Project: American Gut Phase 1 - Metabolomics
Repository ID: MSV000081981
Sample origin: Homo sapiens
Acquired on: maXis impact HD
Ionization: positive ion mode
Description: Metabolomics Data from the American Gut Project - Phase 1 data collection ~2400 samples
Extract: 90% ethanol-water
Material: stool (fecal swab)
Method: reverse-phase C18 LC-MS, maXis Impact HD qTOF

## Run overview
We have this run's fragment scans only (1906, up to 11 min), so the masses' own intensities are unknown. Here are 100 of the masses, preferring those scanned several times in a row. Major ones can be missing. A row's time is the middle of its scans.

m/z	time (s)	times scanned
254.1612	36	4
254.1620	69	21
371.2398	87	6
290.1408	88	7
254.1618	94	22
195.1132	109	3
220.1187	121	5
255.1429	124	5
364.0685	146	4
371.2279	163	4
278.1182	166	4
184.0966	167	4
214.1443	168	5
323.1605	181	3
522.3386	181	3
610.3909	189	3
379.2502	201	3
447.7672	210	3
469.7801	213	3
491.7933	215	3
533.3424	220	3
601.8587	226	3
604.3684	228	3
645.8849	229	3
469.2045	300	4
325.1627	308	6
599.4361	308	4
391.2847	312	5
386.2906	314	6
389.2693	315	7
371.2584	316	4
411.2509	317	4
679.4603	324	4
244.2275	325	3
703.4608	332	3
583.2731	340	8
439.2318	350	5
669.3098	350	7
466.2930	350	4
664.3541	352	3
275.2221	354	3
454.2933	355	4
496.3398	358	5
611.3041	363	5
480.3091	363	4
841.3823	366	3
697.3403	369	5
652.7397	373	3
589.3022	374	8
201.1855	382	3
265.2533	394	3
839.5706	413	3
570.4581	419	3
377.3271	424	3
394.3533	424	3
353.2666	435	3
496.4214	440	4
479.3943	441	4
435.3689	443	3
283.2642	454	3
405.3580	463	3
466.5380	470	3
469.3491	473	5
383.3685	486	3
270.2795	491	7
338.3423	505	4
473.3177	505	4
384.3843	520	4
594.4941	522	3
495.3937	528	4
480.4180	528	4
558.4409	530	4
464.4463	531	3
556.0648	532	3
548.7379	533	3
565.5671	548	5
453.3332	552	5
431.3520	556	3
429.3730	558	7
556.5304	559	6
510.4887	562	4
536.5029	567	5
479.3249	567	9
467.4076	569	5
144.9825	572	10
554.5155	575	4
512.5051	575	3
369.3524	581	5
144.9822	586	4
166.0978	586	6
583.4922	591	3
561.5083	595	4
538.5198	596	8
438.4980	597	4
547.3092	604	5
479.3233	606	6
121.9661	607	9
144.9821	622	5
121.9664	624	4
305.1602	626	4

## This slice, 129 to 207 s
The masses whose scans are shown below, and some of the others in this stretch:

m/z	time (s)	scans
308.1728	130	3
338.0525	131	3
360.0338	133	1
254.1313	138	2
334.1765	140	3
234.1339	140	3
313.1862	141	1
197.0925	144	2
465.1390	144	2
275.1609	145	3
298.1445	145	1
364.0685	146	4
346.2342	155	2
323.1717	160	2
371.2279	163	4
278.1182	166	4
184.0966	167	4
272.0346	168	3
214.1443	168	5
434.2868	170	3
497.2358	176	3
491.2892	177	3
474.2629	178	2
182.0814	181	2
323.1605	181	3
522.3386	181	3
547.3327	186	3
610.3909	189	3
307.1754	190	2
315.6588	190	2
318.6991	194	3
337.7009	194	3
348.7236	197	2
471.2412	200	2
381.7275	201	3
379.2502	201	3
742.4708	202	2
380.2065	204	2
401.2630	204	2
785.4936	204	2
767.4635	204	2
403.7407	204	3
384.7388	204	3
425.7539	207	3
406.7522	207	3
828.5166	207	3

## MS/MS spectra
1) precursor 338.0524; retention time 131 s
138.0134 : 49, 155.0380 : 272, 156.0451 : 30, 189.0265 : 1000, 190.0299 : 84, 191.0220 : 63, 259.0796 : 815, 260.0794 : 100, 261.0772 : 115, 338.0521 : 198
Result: famotidine, NC(N)=Nc1nc(CSCCC(N)=NS(N)(=O)=O)cs1; C8H15N7O2S3, [M+H]+. No standard was run. Likely class: Azoles.
Ranked candidates for C8H15N7O2S3 [M+H]+: famotidine, NC(N)=Nc1nc(CSCCC(N)=NS(N)(=O)=O)cs1, p=0.94 | not listed, p=0.06
Peak assignments: 155.0380 C5H7N4S+ (*Cc1csc(N=C(N)N)n1) | 189.0265 C5H9N4S2+ (*SCc1csc(N=C(N)N)n1) | 259.0796 C8H15N6S2+ (*N=C(N)CCSCc1csc(N=C(N)N)n1) | 338.0521 C8H16N7O2S3+ precursor

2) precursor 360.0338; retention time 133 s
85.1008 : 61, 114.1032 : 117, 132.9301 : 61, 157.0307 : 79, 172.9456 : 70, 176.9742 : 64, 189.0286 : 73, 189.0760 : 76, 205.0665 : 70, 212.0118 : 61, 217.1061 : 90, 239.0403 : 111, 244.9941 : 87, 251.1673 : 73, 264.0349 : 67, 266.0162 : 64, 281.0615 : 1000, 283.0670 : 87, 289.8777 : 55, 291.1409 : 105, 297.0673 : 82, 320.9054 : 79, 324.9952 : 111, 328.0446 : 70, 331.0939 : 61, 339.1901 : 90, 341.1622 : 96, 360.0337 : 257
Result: Appears at about the same time as scan 1, and the two masses fit one molecule, C8H15N7O2S3, as [M+H]+ there and [M+Na]+ here. Tentatively famotidine, NC(N)=Nc1nc(CSCCC(N)=NS(N)(=O)=O)cs1 (C8H15N7O2S3, [M+Na]+). Likely class: Azoles.
Ranked candidates for C8H15N7O2S3 [M+Na]+: famotidine, NC(N)=Nc1nc(CSCCC(N)=NS(N)(=O)=O)cs1, p=0.58 | not listed, p=0.42
Peak assignments: 114.1032 C5H12N3+ | 172.9456 C2H2N2NaO2S2+ | 239.0403 C7H12N4NaS2+ | 281.0615 C8H14N6NaS2+ loss of HNO2S | 360.0337 C8H15N7NaO2S3+ precursor

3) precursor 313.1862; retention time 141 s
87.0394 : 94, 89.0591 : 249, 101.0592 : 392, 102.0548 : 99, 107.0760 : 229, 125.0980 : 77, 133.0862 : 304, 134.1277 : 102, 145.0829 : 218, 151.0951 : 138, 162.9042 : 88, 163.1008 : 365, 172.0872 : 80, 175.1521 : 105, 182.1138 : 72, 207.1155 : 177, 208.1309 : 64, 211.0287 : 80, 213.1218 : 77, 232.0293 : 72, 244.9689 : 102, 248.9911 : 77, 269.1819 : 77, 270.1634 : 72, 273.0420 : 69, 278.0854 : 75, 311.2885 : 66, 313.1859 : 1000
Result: Ion formula probably C13H29O8+.

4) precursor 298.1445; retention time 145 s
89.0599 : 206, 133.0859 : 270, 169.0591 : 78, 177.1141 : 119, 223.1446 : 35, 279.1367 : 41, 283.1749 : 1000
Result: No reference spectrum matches. No confident formula. Fragments with one fitting formula: 89.0599 C4H9O2+. Possible markers: 89.0599 (polyethylene glycol unit).

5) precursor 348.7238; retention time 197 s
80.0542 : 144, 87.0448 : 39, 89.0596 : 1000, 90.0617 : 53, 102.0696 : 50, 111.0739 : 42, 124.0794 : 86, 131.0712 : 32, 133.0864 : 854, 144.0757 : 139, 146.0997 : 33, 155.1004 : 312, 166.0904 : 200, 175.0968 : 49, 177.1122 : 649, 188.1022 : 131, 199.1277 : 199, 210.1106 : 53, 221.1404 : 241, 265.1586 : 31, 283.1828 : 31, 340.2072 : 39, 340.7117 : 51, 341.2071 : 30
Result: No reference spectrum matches. No confident formula. Fragments with one fitting formula: 144.0757 C5H10N3O2+, 89.0596 C4H9O2+. Possible markers: 89.0596 (polyethylene glycol unit).

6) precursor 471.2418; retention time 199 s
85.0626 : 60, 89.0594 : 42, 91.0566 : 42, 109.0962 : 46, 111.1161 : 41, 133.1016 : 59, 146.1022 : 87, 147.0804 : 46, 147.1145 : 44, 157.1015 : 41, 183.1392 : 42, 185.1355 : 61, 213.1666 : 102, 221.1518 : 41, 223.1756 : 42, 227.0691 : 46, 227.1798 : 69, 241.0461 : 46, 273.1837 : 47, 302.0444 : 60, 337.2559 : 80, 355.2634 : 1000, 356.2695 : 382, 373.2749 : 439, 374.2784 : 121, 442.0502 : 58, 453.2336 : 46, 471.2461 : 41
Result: Ion formula probably C24H39O7S+.

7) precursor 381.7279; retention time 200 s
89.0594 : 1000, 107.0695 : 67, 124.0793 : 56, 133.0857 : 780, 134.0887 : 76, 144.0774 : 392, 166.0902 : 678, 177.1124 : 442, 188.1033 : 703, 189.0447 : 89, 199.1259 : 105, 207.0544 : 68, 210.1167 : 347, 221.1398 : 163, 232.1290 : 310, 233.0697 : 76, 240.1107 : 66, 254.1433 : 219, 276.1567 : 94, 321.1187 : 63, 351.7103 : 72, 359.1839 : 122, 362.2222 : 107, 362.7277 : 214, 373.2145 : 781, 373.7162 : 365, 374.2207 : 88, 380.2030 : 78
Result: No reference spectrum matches. No confident formula. Fragments with one fitting formula: 107.0695 C4H11O3+, 89.0594 C4H9O2+. Possible markers: 89.0594 (polyethylene glycol unit).

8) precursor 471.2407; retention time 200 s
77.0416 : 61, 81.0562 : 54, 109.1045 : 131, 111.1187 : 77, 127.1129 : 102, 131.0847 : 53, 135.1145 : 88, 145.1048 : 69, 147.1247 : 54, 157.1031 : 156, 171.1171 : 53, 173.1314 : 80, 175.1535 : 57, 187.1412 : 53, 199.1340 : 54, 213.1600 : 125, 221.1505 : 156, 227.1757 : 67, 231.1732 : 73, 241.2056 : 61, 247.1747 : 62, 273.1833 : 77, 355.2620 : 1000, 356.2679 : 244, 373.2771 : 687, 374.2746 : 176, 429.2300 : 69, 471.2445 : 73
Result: Ion formula probably C24H39O7S+. A better scan would help confirm this. Much of the strong signal is not assigned to this ion.

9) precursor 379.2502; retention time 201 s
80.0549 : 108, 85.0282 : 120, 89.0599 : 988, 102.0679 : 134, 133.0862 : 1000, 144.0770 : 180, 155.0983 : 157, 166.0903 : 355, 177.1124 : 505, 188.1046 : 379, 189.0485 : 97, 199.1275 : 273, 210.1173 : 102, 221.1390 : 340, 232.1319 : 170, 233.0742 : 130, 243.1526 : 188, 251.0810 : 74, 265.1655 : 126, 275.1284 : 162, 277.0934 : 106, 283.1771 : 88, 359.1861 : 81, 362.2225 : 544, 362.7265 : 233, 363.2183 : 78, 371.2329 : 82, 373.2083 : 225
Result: Ion formula probably C22H35O5+. A better scan would help confirm this.
Peak assignments: 85.0282 C4H5O2+

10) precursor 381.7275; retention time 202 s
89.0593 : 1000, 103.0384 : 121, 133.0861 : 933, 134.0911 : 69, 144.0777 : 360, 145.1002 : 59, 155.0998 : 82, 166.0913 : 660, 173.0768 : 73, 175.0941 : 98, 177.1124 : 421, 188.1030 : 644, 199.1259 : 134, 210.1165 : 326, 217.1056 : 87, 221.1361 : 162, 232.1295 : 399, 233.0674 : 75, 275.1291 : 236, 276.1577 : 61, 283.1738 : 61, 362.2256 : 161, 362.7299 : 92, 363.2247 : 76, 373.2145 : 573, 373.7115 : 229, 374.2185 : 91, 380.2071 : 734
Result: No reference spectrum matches. No confident formula. Fragments with one fitting formula: 145.1002 C11H13+, 103.0384 C4H7O3+, 89.0593 C4H9O2+. Possible markers: 89.0593 (polyethylene glycol unit).

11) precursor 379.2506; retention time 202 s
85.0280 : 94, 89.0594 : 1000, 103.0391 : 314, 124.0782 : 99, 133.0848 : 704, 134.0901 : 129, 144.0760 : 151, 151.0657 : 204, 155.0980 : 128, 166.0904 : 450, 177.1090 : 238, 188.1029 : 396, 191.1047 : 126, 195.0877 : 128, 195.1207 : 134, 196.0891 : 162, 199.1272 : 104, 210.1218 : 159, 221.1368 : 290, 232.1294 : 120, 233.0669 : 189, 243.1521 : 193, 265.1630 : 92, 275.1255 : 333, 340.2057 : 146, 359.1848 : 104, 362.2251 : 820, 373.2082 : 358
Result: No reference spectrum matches. No confident formula. Mass differences fit NH3 to 362.2251. Fragments with one fitting formula: 144.0760 C5H10N3O2+, 103.0391 C4H7O3+, 89.0594 C4H9O2+, 85.0280 C4H5O2+. Possible markers: 89.0594 (polyethylene glycol unit).

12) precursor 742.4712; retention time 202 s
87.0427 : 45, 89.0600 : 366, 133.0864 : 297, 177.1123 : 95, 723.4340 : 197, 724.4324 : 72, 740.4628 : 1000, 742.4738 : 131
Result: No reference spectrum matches. No confident formula. Fragments with one fitting formula: 89.0600 C4H9O2+. Possible markers: 89.0600 (polyethylene glycol unit).

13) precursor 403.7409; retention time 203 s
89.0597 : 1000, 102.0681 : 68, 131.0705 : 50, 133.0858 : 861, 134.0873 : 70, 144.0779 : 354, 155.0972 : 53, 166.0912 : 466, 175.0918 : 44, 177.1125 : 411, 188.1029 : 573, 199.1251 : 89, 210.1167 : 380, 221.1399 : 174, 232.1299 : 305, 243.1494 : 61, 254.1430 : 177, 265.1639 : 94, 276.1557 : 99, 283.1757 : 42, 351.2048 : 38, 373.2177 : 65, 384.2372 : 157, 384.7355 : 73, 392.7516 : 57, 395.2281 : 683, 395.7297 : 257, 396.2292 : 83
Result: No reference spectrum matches. No confident formula. Fragments with one fitting formula: 131.0705 C6H11O3+, 89.0597 C4H9O2+. Possible markers: 89.0597 (polyethylene glycol unit).

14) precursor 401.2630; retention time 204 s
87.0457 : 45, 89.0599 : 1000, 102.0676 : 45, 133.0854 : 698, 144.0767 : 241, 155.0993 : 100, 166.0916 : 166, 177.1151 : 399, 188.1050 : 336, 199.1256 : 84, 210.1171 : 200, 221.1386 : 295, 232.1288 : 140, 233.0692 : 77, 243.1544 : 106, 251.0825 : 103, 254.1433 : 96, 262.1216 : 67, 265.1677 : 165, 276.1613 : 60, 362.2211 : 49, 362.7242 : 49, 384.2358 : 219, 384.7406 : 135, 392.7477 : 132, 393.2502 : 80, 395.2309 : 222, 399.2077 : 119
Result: Ion formula probably C20H37N2O6+. A better scan would help confirm this.
Peak assignments: 89.0599 C4H9O2+ | 265.1677 C15H23NO3+• | 384.2358 C20H34NO6+ loss of NH3

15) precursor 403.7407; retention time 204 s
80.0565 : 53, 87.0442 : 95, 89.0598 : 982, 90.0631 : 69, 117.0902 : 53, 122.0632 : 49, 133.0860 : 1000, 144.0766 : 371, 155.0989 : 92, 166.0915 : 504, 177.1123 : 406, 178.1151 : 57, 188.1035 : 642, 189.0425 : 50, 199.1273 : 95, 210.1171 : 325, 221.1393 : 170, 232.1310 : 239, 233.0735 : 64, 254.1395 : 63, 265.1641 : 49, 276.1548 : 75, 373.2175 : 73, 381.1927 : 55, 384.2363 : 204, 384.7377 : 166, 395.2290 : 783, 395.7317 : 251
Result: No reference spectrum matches. No confident formula. Fragments with one fitting formula: 89.0598 C4H9O2+, 87.0442 C4H7O2+. Possible markers: 89.0598 (polyethylene glycol unit).

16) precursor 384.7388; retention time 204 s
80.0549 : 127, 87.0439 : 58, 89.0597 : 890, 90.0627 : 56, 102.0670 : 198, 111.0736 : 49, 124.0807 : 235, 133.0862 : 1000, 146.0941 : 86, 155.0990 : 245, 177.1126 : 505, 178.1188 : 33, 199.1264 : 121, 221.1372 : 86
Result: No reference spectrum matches. No confident formula. Fragments with one fitting formula: 89.0597 C4H9O2+, 87.0439 C4H7O2+. Possible markers: 89.0597 (polyethylene glycol unit).

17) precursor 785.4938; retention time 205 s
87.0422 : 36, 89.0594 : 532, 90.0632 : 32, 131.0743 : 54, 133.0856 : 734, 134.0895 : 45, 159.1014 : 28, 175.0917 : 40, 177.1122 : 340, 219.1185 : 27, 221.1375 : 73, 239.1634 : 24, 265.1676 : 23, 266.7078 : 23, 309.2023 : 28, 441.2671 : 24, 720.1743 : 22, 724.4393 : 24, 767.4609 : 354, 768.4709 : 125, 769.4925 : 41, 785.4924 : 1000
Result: Likely HO-PEG17-OH, OCCOCCOCCOCCOCCOCCOCCOCCOCCOCCOCCOCCOCCOCCOCCOCCOCCO (C34H70O18, [M+NH4]+). What was isolated is the M+1 isotope of that ion.

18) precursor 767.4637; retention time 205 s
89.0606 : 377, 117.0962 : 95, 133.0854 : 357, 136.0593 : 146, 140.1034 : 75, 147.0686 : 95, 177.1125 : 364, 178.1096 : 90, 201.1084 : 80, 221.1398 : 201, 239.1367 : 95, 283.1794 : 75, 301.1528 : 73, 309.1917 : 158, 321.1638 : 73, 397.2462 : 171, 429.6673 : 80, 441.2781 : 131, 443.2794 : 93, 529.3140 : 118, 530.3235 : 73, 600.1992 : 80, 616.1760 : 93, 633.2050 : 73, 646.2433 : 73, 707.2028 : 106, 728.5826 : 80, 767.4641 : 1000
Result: Ion formula C34H71O18+; adduct and structure open. A better scan would help confirm this.

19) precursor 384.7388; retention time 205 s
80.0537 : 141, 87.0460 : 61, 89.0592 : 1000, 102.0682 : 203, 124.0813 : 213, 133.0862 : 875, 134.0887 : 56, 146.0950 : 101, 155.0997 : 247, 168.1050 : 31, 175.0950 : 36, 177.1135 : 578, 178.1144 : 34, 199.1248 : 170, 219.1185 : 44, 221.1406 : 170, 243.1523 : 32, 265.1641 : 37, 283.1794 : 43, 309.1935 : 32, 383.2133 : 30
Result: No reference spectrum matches. No confident formula. Fragments with one fitting formula: 89.0592 C4H9O2+. Possible markers: 89.0592 (polyethylene glycol unit).

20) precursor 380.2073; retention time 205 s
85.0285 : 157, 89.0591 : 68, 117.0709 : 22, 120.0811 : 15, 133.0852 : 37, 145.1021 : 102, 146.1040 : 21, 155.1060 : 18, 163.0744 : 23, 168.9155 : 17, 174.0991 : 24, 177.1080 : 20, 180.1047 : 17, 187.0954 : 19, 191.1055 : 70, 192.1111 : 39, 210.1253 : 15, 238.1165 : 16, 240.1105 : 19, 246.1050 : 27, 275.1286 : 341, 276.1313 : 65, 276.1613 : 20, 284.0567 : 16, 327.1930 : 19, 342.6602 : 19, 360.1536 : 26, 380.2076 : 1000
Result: Ion formula probably C20H30NO6+.
Peak assignments: 85.0285 C4H5O2+ | 89.0591 C4H9O2+ | 120.0811 C8H10N+ | 155.1060 C9H15O2+ | 163.0744 C10H11O2+ | 187.0954 C9H15O4+ | 191.1055 C12H15O2+ | 275.1286 C16H19O4+ | 380.2076 C20H30NO6+ precursor

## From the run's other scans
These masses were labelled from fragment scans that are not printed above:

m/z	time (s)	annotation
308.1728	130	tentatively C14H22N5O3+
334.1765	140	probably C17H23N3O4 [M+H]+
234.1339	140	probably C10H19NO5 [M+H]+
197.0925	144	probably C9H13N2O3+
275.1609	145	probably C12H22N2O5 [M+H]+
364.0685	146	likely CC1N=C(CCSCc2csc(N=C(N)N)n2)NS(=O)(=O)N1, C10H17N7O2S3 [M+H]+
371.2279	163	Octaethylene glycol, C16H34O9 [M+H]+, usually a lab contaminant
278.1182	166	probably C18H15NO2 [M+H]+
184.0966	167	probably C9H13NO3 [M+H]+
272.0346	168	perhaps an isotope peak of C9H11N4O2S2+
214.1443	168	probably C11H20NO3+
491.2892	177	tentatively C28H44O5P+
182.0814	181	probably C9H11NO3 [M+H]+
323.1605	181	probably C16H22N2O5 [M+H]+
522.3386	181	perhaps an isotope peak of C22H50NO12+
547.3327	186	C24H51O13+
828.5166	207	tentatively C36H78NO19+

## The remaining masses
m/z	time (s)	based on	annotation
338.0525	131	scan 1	famotidine, C8H15N7O2S3 [M+H]+
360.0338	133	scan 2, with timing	probably [M+Na]+ of the molecule that gives 338.0525 (famotidine)
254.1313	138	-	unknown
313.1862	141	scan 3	tentatively C13H29O8+
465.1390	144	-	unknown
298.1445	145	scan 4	unknown
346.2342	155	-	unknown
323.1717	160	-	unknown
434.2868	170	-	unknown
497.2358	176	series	probably a PEG-type polymer or detergent, one of a series with steps of C2H4O
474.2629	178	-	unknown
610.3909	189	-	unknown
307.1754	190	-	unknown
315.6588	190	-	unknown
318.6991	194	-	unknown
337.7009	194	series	probably a PEG-type polymer or detergent, one of a series with steps of C2H4O
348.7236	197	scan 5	unknown
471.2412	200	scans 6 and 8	tentatively C24H39O7S+
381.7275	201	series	probably a PEG-type polymer or detergent, one of a series with steps of C2H4O
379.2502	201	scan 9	tentatively C22H35O5+, in a PEG-type series, so probably a contaminant
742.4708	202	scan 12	unknown
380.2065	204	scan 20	tentatively C20H30NO6+
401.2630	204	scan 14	tentatively C20H37N2O6+
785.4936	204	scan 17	perhaps an isotope peak of C34H74NO18+
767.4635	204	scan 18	probably C34H71O18+
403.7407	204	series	probably a PEG-type polymer or detergent, one of a series with steps of C2H4O
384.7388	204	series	probably a PEG-type polymer or detergent, one of a series with steps of C2H4O
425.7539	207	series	probably a PEG-type polymer or detergent, one of a series with steps of C2H4O
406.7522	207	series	probably a PEG-type polymer or detergent, one of a series with steps of C2H4O

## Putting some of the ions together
- At 131 s, 2 masses probably come from one molecule, famotidine (C8H15N7O2S3): 338.0525 [M+H]+ and 360.0338 [M+Na]+.